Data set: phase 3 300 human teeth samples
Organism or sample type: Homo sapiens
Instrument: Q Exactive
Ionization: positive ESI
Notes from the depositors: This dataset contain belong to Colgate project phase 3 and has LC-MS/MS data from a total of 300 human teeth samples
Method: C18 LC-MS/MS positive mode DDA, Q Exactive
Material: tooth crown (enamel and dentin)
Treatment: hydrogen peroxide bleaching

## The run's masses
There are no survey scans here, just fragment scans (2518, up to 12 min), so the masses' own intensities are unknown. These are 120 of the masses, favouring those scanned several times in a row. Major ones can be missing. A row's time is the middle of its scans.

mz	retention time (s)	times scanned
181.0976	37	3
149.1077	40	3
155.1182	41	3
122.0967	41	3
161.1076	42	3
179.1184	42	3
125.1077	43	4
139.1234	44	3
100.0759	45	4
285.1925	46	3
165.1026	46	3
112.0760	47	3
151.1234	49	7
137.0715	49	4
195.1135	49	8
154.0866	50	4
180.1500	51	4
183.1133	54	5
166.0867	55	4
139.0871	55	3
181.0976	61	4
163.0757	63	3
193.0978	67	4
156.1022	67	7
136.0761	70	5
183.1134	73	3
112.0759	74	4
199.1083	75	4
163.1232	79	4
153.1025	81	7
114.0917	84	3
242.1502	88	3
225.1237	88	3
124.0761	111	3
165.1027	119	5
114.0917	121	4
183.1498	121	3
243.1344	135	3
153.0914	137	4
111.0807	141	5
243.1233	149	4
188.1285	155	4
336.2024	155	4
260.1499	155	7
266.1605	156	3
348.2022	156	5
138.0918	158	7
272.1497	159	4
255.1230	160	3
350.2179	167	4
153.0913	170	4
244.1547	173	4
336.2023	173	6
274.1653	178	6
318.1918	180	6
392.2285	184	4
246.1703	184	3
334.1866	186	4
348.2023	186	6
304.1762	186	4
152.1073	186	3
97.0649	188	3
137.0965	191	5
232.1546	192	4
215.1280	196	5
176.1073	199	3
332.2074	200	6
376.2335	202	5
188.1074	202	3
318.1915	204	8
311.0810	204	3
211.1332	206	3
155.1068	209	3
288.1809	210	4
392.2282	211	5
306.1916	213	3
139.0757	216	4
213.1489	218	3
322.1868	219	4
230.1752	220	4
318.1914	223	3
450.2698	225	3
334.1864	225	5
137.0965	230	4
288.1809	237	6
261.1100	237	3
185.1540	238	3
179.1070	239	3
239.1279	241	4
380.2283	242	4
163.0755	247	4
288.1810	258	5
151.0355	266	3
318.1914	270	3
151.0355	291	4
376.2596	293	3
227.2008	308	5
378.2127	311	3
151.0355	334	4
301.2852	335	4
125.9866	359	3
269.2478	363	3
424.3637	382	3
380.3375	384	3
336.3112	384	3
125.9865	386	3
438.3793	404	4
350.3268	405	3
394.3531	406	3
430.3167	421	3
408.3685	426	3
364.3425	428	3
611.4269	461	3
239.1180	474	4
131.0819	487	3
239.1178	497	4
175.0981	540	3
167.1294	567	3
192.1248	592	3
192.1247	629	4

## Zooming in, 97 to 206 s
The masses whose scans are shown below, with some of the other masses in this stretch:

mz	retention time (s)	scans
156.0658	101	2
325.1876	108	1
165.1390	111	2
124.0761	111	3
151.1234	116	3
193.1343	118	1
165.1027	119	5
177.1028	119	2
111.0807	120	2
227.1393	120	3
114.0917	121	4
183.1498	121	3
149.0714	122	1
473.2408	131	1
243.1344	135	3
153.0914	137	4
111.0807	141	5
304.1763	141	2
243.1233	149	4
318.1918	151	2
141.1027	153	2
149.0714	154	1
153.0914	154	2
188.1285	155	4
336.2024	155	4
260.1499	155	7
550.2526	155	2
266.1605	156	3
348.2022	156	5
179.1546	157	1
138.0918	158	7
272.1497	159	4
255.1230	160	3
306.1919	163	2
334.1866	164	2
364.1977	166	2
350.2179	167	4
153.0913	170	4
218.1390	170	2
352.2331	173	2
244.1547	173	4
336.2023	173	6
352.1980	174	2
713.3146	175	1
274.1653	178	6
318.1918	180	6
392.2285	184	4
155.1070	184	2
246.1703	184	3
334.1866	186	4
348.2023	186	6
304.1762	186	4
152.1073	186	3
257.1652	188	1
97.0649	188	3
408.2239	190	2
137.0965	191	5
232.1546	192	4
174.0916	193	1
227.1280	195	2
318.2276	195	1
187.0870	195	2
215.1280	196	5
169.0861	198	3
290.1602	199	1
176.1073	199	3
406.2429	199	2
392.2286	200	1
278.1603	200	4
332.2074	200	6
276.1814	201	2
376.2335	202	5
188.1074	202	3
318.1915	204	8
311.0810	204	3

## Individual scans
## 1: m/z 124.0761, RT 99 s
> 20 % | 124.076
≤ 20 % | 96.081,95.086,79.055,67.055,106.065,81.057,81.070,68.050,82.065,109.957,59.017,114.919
Ion formula C7H10NO+; adduct and structure open. Confidence 0.91.
Peak assignments:
67.055 = C5H7+ (loss of C2H3NO)
68.050 = C4H6N+ (loss of C3H4O)
79.055 = C6H7+ (loss of CH3NO)
81.070 = C6H9+ (loss of HNCO)
82.065 = C5H8N+ (loss of C2H2O)
96.081 = C6H10N+ (loss of CO)
106.065 = C7H8N+ (loss of H2O)
124.076 = C7H10NO+ precursor

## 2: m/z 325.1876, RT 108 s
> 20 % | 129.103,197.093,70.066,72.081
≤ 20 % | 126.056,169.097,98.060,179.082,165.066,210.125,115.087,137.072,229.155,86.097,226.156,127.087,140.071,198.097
Ion C15H25N4O4+, likely [M+H]+ of C15H24N4O4; structure open. Confidence 0.92. Class: Carboxylic acids and derivatives.
Chance of each structure for C15H24N4O4 [M+H]+:
CC(NC(=O)C1CCCN1C=O)C(=O)NCC(=O)N1CCCC1 (in silico) (0.16)
none of these (0.84)
Peak assignments:
70.066 = C4H8N+
72.081 = C4H10N+
86.097 = C5H12N+
98.060 = C5H8NO+
115.087 = C5H11N2O+
126.056 = C6H8NO2+
129.103 = C6H13N2O+
137.072 = C7H9N2O+
165.066 = C8H9N2O2+
169.097 = C8H13N2O2+
179.082 = C9H11N2O2+
197.093 = C9H13N2O3+
210.125 = C10H16N3O2+
229.155 = C11H21N2O3+ (loss of C4H4N2O)

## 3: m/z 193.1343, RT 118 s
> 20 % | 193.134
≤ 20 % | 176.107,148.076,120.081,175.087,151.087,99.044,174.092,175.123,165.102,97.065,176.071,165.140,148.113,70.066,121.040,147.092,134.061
Ion formula probably C11H17N2O+. Confidence 0.88.
Peak assignments:
70.066 = C4H8N+
97.065 = C6H9O+ (loss of C5H8N2)
120.081 = C8H10N+ (loss of C3H7NO)
121.040 = C6H5N2O+ (loss of C5H12)
134.061 = C8H8NO+ (loss of C3H9N)
147.092 = C9H11N2+ (loss of C2H6O)
148.076 = C9H10NO+ (loss of C2H7N)
148.113 = C10H14N+ (loss of CH3NO)
151.087 = C8H11N2O+ (loss of C3H6)
165.102 = C9H13N2O+ (loss of C2H4)
165.140 = C10H17N2+ (loss of CO)
175.123 = C11H15N2+ (loss of H2O)
176.107 = C11H14NO+ (loss of NH3)
193.134 = C11H17N2O+ precursor

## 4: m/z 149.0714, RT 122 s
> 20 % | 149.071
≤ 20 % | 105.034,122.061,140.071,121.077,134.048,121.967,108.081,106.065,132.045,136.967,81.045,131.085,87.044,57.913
Ion C8H9N2O+, likely [M+H]+ of C8H8N2O; structure open. Confidence 0.86.
Peak assignments:
81.045 = C4H5N2+ (loss of C4H4O)
105.034 = C7H5O+ (loss of CH4N2)
106.065 = C7H8N+ (loss of HNCO)
121.077 = C7H9N2+ (loss of CO)
122.061 = C7H8NO+ (loss of HCN)
132.045 = C8H6NO+ (loss of NH3)
134.048 = C7H6N2O+•
149.071 = C8H9N2O+ precursor

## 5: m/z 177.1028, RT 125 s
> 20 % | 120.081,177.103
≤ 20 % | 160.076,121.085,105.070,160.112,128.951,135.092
Ion C10H13N2O+, likely [M+H]+ of C10H12N2O; structure open. Confidence 0.82.
Peak assignments:
120.081 = C8H10N+ (loss of C2H3NO)
160.076 = C10H10NO+ (loss of NH3)
177.103 = C10H13N2O+ precursor

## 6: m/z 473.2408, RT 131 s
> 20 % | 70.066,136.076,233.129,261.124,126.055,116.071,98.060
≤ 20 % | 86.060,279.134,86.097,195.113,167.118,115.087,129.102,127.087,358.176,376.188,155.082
Ion C24H33N4O6+, likely [M+H]+ of C24H32N4O6; structure open. Confidence 0.95. Class: Polypeptides.
Chance of each structure for C24H32N4O6 [M+H]+:
O=C(O)C1CCCN1C(=O)C(Cc1ccc(O)cc1)NC(=O)C1CCCN1C(=O)C1CCCN1 (in silico) (0.23)
none of these (0.77)
Peak assignments:
70.066 = C4H8N+
86.060 = C4H8NO+
86.097 = C5H12N+
98.060 = C5H8NO+
115.087 = C5H11N2O+
116.071 = C5H10NO2+
126.055 = C6H8NO2+
127.087 = C6H11N2O+
129.102 = C6H13N2O+
136.076 = C8H10NO+
155.082 = C7H11N2O2+
167.118 = C9H15N2O+
195.113 = C10H15N2O2+
233.129 = C13H17N2O2+
261.124 = C14H17N2O3+
279.134 = C14H19N2O4+
358.176 = C19H24N3O4+
376.188 = C19H26N3O5+ (loss of C5H7NO)

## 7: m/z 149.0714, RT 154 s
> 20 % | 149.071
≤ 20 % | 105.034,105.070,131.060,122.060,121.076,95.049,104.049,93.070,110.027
Ion C8H9N2O+, likely [M+H]+ of C8H8N2O; structure open. Confidence 0.93.
Peak assignments:
93.070 = C7H9+ (loss of CN2O)
95.049 = C6H7O+ (loss of C2H2N2)
104.049 = C7H6N+ (loss of CH3NO)
105.034 = C7H5O+ (loss of CH4N2)
121.076 = C7H9N2+ (loss of CO)
122.060 = C7H8NO+ (loss of HCN)
131.060 = C8H7N2+ (loss of H2O)
149.071 = C8H9N2O+ precursor

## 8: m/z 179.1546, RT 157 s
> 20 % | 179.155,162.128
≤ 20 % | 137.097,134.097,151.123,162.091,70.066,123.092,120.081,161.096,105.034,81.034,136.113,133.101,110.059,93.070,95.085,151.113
Ion C11H19N2+, likely [M+H]+ of C11H18N2; structure open. Confidence 0.82.
Peak assignments:
70.066 = C4H8N+
93.070 = C7H9+ (loss of C4H10N2)
95.085 = C7H11+ (loss of C4H8N2)
120.081 = C8H10N+ (loss of C3H9N)
123.092 = C7H11N2+ (loss of C4H8)
133.101 = C10H13+ (loss of CH6N2)
134.097 = C9H12N+ (loss of C2H7N)
136.113 = C9H14N+ (loss of C2H5N)
151.123 = C9H15N2+ (loss of C2H4)
162.128 = C11H16N+ (loss of NH3)
179.155 = C11H19N2+ precursor

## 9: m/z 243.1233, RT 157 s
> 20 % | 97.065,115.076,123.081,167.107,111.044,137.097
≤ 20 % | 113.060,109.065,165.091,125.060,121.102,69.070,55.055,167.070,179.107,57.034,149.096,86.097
Ion C12H19O5+, likely [M+H]+ of C12H18O5; structure open. Confidence 0.86.
Peak assignments:
55.055 = C4H7+
57.034 = C3H5O+
69.070 = C5H9+
97.065 = C6H9O+
109.065 = C7H9O+
111.044 = C6H7O2+
113.060 = C6H9O2+
115.076 = C6H11O2+
121.102 = C9H13+
123.081 = C8H11O+
125.060 = C7H9O2+
137.097 = C9H13O+
149.096 = C10H13O+ (loss of C2H6O4)
165.091 = C10H13O2+ (loss of C2H6O3)
167.070 = C9H11O3+ (loss of C3H8O2)
167.107 = C10H15O2+ (loss of C2H4O3)
179.107 = C11H15O2+ (loss of CH2O2 + H2O)

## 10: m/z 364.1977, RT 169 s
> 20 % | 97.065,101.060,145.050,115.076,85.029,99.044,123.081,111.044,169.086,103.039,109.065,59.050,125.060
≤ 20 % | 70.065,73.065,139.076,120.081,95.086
Ion formula C16H30NO8+; adduct and structure open. This ion alone may not settle the call. Confidence 0.93.
Peak assignments:
59.050 = C3H7O+
70.065 = C4H8N+
73.065 = C4H9O+
85.029 = C4H5O2+
95.086 = C7H11+
97.065 = C6H9O+
99.044 = C5H7O2+
101.060 = C5H9O2+
103.039 = C4H7O3+
109.065 = C7H9O+
111.044 = C6H7O2+
115.076 = C6H11O2+
120.081 = C8H10N+
123.081 = C8H11O+
125.060 = C7H9O2+
139.076 = C8H11O2+
145.050 = C6H9O4+
169.086 = C9H13O3+

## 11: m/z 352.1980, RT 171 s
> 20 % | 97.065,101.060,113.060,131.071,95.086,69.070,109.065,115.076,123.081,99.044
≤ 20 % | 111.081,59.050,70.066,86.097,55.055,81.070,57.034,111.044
Ion C15H30NO8+, likely [M+NH4]+ of C15H26O8; structure open. Confidence 0.91.
Peak assignments:
55.055 = C4H7+
57.034 = C3H5O+
59.050 = C3H7O+
69.070 = C5H9+
81.070 = C6H9+
95.086 = C7H11+
97.065 = C6H9O+
99.044 = C5H7O2+
101.060 = C5H9O2+
109.065 = C7H9O+
111.044 = C6H7O2+
111.081 = C7H11O+
113.060 = C6H9O2+
115.076 = C6H11O2+
123.081 = C8H11O+
131.071 = C6H11O3+

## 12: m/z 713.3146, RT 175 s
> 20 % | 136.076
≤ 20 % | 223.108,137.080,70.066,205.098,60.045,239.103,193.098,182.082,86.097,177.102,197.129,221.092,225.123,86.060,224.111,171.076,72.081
Ion formula C34H45N6O11+; adduct and structure open. Confidence 0.99. Class: Polypeptides.
Peak assignments:
60.045 = C2H6NO+
70.066 = C4H8N+
86.097 = C5H12N+
136.076 = C8H10NO+
177.102 = C10H13N2O+
182.082 = C9H12NO3+
193.098 = C10H13N2O2+
205.098 = C11H13N2O2+
223.108 = C11H15N2O3+
239.103 = C11H15N2O4+

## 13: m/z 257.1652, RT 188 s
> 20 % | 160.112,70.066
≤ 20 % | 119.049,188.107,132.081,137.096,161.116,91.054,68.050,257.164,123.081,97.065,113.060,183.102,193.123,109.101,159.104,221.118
Ion formula C16H21N2O+; adduct and structure open. Confidence 1.00.
Peak assignments:
68.050 = C4H6N+
70.066 = C4H8N+
91.054 = C7H7+
97.065 = C6H9O+
119.049 = C8H7O+
123.081 = C8H11O+
132.081 = C9H10N+
137.096 = C9H13O+
160.112 = C11H14N+ (loss of C5H7NO)
188.107 = C12H14NO+ (loss of C4H7N)
257.164 = C16H21N2O+ precursor

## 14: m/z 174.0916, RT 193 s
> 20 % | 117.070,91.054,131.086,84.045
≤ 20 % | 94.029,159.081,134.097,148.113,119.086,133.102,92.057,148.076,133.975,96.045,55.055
Ion formula C11H12NO+; adduct and structure open. Confidence 0.98.
Peak assignments:
55.055 = C4H7+
84.045 = C4H6NO+ (loss of C7H6)
91.054 = C7H7+ (loss of C4H5NO)
94.029 = C5H4NO+ (loss of C6H8)
96.045 = C5H6NO+ (loss of C6H6)
117.070 = C9H9+ (loss of C2H3NO)
119.086 = C9H11+ (loss of C2HNO)
131.086 = C10H11+ (loss of HNCO)
148.076 = C9H10NO+ (loss of C2H2)

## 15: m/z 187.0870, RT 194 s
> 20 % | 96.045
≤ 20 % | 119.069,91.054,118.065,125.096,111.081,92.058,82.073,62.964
Ion formula probably C11H11N2O+. Confidence 0.81.
Chance of each structure for C11H10N2O [M+H]+:
Amphenidone, Nc1cccc(-n2ccccc2=O)c1 (0.21)
none of these (0.79)
Peak assignments:
91.054 = C7H7+ (loss of C4H4N2O)
96.045 = C5H6NO+ (loss of C6H5N)
118.065 = C8H8N+ (loss of C3H3NO)

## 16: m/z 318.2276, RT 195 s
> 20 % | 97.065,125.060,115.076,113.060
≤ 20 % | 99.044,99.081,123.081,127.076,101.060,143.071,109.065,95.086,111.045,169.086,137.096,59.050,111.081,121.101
Ion formula C16H32NO5+; adduct and structure open. Confidence 0.95.
Peak assignments:
59.050 = C3H7O+
95.086 = C7H11+
97.065 = C6H9O+
99.044 = C5H7O2+
99.081 = C6H11O+
101.060 = C5H9O2+
109.065 = C7H9O+
111.045 = C6H7O2+
111.081 = C7H11O+
113.060 = C6H9O2+
115.076 = C6H11O2+
121.101 = C9H13+
123.081 = C8H11O+
125.060 = C7H9O2+
127.076 = C7H11O2+
137.096 = C9H13O+
143.071 = C7H11O3+
169.086 = C9H13O3+

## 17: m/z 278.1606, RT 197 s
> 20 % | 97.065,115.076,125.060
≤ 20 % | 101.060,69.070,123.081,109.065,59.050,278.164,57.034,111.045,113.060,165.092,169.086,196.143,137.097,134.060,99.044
Ion C12H24NO6+, likely [M+NH4]+ of C12H20O6; structure open. Confidence 0.91.
Peak assignments:
57.034 = C3H5O+
59.050 = C3H7O+
69.070 = C5H9+
97.065 = C6H9O+
99.044 = C5H7O2+
101.060 = C5H9O2+
109.065 = C7H9O+
111.045 = C6H7O2+
113.060 = C6H9O2+
115.076 = C6H11O2+
123.081 = C8H11O+
125.060 = C7H9O2+
137.097 = C9H13O+
165.092 = C10H13O2+
169.086 = C9H13O3+

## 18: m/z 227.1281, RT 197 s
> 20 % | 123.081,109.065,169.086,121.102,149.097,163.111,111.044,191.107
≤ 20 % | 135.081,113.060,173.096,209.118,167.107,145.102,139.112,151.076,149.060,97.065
Ion formula C12H19O4+; adduct and structure open. Confidence 1.00.
Peak assignments:
97.065 = C6H9O+
109.065 = C7H9O+
111.044 = C6H7O2+
113.060 = C6H9O2+
121.102 = C9H13+
123.081 = C8H11O+
135.081 = C9H11O+ (loss of C3H8O3)
139.112 = C9H15O+ (loss of C3H4O3)
145.102 = C11H13+
149.060 = C9H9O2+
149.097 = C10H13O+ (loss of C2H6O3)
151.076 = C9H11O2+ (loss of C3H8O2)
163.111 = C11H15O+ (loss of CH2O2 + H2O)
167.107 = C10H15O2+ (loss of C2H4O2)
169.086 = C9H13O3+ (loss of C3H6O)
173.096 = C12H13O+ (loss of 3 H2O)
191.107 = C12H15O2+ (loss of 2 H2O)
209.118 = C12H17O3+ (loss of H2O)

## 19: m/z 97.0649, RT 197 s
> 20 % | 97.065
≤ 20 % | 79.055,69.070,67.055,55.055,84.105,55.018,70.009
Ion formula C6H9O+; adduct and structure open. Confidence 1.00.
Peak assignments:
55.018 = C3H3O+ (loss of C3H6)
55.055 = C4H7+ (loss of C2H2O)
67.055 = C5H7+ (loss of CH2O)
69.070 = C5H9+ (loss of CO)
79.055 = C6H7+ (loss of H2O)
97.065 = C6H9O+ precursor

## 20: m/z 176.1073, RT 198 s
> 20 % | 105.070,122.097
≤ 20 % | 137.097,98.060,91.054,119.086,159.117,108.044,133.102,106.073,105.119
Ion C11H14NO+, likely [M+H]+ of C11H13NO; structure open. Confidence 0.96.
Chance of each structure for C11H13NO [M+H]+:
C3 1 N-Acyl 2-phenylethylamine, C=CC(=O)NCCc1ccccc1 (0.13)
none of these (0.87)
Peak assignments:
91.054 = C7H7+ (loss of C4H7NO)
98.060 = C5H8NO+ (loss of C6H6)
105.070 = C8H9+ (loss of C3H5NO)
108.044 = C6H6NO+ (loss of C5H8)
119.086 = C9H11+ (loss of C2H3NO)
122.097 = C8H12N+ (loss of C3H2O)
133.102 = C10H13+ (loss of HNCO)
137.097 = C9H13O+ (loss of C2HN)

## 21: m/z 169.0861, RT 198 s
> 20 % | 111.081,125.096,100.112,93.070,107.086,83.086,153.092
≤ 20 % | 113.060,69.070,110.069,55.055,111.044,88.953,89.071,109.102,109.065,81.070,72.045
Ion formula C9H13O3+; adduct and structure open. Confidence 1.00.
Peak assignments:
55.055 = C4H7+
69.070 = C5H9+
81.070 = C6H9+ (loss of C3H4O3)
83.086 = C6H11+ (loss of C3H2O3)
93.070 = C7H9+ (loss of C2H4O3)
107.086 = C8H11+ (loss of CH2O3)
109.065 = C7H9O+ (loss of C2H4O2)
111.044 = C6H7O2+ (loss of C3H6O)
111.081 = C7H11O+ (loss of C2H2O2)
113.060 = C6H9O2+ (loss of C3H4O)
125.096 = C8H13O+ (loss of CO2)

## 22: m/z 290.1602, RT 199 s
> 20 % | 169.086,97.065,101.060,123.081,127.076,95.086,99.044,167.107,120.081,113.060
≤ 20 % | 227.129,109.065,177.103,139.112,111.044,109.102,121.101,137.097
Ion formula C13H24NO6+; adduct and structure open. Confidence 0.98.
Peak assignments:
95.086 = C7H11+
97.065 = C6H9O+
99.044 = C5H7O2+
101.060 = C5H9O2+
109.065 = C7H9O+
109.102 = C8H13+
111.044 = C6H7O2+
113.060 = C6H9O2+
121.101 = C9H13+
123.081 = C8H11O+
127.076 = C7H11O2+
137.097 = C9H13O+
139.112 = C9H15O+
167.107 = C10H15O2+
169.086 = C9H13O3+
227.129 = C12H19O4+ (loss of CH5NO2)

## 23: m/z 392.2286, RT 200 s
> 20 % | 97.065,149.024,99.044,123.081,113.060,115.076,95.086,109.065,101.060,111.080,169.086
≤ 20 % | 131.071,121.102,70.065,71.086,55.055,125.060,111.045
Ion C18H34NO8+, likely [M+NH4]+ of C18H30O8; structure open. Confidence 0.97.
Peak assignments:
55.055 = C4H7+
71.086 = C5H11+
95.086 = C7H11+
97.065 = C6H9O+
99.044 = C5H7O2+
101.060 = C5H9O2+
109.065 = C7H9O+
111.045 = C6H7O2+
111.080 = C7H11O+
113.060 = C6H9O2+
115.076 = C6H11O2+
121.102 = C9H13+
123.081 = C8H11O+
125.060 = C7H9O2+
131.071 = C6H11O3+
149.024 = C8H5O3+
169.086 = C9H13O3+

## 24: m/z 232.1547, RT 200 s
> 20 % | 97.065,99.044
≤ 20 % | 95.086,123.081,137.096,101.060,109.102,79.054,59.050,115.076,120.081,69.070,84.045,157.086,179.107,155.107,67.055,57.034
Ion formula C11H22NO4+; adduct and structure open. Confidence 1.00.
Peak assignments:
57.034 = C3H5O+
59.050 = C3H7O+
67.055 = C5H7+
69.070 = C5H9+
79.054 = C6H7+
95.086 = C7H11+
97.065 = C6H9O+
99.044 = C5H7O2+
101.060 = C5H9O2+
109.102 = C8H13+
115.076 = C6H11O2+
123.081 = C8H11O+
137.096 = C9H13O+
155.107 = C9H15O2+ (loss of C2H7NO2)
157.086 = C8H13O3+ (loss of C3H9NO)
179.107 = C11H15O2+ (loss of 2 H2O + NH3)

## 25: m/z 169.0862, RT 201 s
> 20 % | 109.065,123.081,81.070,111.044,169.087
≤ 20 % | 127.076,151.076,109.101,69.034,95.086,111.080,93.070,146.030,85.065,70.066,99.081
Ion formula C9H13O3+; adduct and structure open. Confidence 1.00.
Peak assignments:
69.034 = C4H5O+
81.070 = C6H9+ (loss of C3H4O3)
95.086 = C7H11+ (loss of C2H2O3)
109.065 = C7H9O+ (loss of C2H4O2)
111.044 = C6H7O2+ (loss of C3H6O)
123.081 = C8H11O+ (loss of CH2O2)
127.076 = C7H11O2+ (loss of C2H2O)
151.076 = C9H11O2+ (loss of H2O)
169.087 = C9H13O3+ precursor

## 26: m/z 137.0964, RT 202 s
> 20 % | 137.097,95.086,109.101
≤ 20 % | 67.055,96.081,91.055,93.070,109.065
Ion formula C9H13O+; adduct and structure open. Confidence 1.00.
Chance of each structure for C9H12O [M+H]+:
4-Ethyl-2-methylphenol, CCc1ccc(O)c(C)c1 (0.05)
2-Ethyl-6-methylphenol, CCc1cccc(C)c1O (0.04)
Cc1ccc(C(C)O)cc1 (0.04)
2-Ethyl-4-methylphenol, CCc1cc(C)ccc1O (0.03)
none of these (0.84)
Peak assignments:
67.055 = C5H7+ (loss of C4H6O)
91.055 = C7H7+ (loss of C2H6O)
93.070 = C7H9+ (loss of C2H4O)
95.086 = C7H11+ (loss of C2H2O)
109.065 = C7H9O+ (loss of C2H4)
109.101 = C8H13+ (loss of CO)
137.097 = C9H13O+ precursor

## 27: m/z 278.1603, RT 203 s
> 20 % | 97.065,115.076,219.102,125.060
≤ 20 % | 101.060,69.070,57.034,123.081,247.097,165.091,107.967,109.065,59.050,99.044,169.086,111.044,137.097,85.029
Ion C12H24NO6+, likely [M+NH4]+ of C12H20O6; structure open. Confidence 0.90.
Peak assignments:
57.034 = C3H5O+
59.050 = C3H7O+
69.070 = C5H9+
85.029 = C4H5O2+
97.065 = C6H9O+
99.044 = C5H7O2+
101.060 = C5H9O2+
109.065 = C7H9O+
111.044 = C6H7O2+
115.076 = C6H11O2+
123.081 = C8H11O+
125.060 = C7H9O2+
137.097 = C9H13O+
165.091 = C10H13O2+
169.086 = C9H13O3+

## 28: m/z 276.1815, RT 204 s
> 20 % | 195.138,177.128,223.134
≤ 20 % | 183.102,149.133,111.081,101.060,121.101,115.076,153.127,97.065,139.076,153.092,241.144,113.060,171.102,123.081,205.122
Ion C13H26NO5+, likely [M+NH4]+ of C13H22O5; structure open. Confidence 0.98.
Peak assignments:
97.065 = C6H9O+
101.060 = C5H9O2+
111.081 = C7H11O+
113.060 = C6H9O2+
115.076 = C6H11O2+
121.101 = C9H13+
123.081 = C8H11O+
139.076 = C8H11O2+
149.133 = C11H17+
153.127 = C10H17O+
171.102 = C9H15O3+
177.128 = C12H17O+
183.102 = C10H15O3+
195.138 = C12H19O2+
205.122 = C13H17O2+
223.134 = C13H19O3+ (loss of 2 H2O + NH3)
241.144 = C13H21O4+ (loss of H2O + NH3)

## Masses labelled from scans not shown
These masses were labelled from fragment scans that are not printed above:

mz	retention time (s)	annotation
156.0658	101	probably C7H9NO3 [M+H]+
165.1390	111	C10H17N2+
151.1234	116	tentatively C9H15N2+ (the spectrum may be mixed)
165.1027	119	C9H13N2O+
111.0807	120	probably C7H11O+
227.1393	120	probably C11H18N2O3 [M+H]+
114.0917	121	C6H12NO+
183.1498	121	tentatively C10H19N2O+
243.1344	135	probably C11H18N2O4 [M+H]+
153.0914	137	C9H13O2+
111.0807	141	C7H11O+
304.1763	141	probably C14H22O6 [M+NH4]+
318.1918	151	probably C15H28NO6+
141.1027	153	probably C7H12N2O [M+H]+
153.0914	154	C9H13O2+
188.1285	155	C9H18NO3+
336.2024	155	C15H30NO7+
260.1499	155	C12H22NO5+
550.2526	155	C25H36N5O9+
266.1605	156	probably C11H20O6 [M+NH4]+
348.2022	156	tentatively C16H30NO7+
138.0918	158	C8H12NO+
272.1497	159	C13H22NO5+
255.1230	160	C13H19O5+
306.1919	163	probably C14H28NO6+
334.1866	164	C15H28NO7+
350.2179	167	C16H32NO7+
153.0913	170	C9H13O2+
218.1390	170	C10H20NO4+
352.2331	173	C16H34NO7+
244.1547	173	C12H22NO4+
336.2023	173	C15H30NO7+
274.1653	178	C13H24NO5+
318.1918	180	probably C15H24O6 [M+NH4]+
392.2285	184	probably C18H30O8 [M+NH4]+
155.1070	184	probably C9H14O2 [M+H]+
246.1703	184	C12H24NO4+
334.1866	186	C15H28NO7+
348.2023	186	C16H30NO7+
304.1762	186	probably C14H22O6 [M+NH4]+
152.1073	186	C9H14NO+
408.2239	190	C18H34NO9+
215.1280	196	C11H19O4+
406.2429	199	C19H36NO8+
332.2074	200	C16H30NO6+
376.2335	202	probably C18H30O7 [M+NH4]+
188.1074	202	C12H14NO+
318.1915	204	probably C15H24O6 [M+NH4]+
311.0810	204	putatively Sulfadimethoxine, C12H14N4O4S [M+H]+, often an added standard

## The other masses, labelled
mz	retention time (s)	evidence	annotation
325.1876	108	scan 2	probably C15H24N4O4 [M+H]+
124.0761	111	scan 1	C7H10NO+
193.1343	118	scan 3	tentatively C11H17N2O+
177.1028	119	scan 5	probably C10H12N2O [M+H]+
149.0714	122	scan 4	probably C8H8N2O [M+H]+
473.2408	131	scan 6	probably C24H32N4O6 [M+H]+
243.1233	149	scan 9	probably C12H18O5 [M+H]+
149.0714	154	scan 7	probably C8H8N2O [M+H]+
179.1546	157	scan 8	probably C11H18N2 [M+H]+
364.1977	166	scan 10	probably C16H30NO8+
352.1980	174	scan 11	probably C15H26O8 [M+NH4]+
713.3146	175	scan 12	C34H45N6O11+
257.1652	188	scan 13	C16H21N2O+
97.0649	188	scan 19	C6H9O+
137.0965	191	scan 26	C9H13O+
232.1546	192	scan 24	C11H22NO4+
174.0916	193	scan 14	C11H12NO+
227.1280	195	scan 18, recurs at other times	C12H19O4+ (perhaps background, or a peak's tail)
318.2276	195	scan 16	C16H32NO5+
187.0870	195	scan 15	tentatively C11H11N2O+
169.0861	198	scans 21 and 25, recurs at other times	C9H13O3+ (perhaps background, or a peak's tail)
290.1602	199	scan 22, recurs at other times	C13H24NO6+ (perhaps background, or a peak's tail)
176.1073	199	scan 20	probably C11H13NO [M+H]+
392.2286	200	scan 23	probably C18H30O8 [M+NH4]+
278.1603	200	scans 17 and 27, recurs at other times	probably C12H20O6 [M+NH4]+ (perhaps background, or a peak's tail)
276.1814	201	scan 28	probably C13H22O5 [M+NH4]+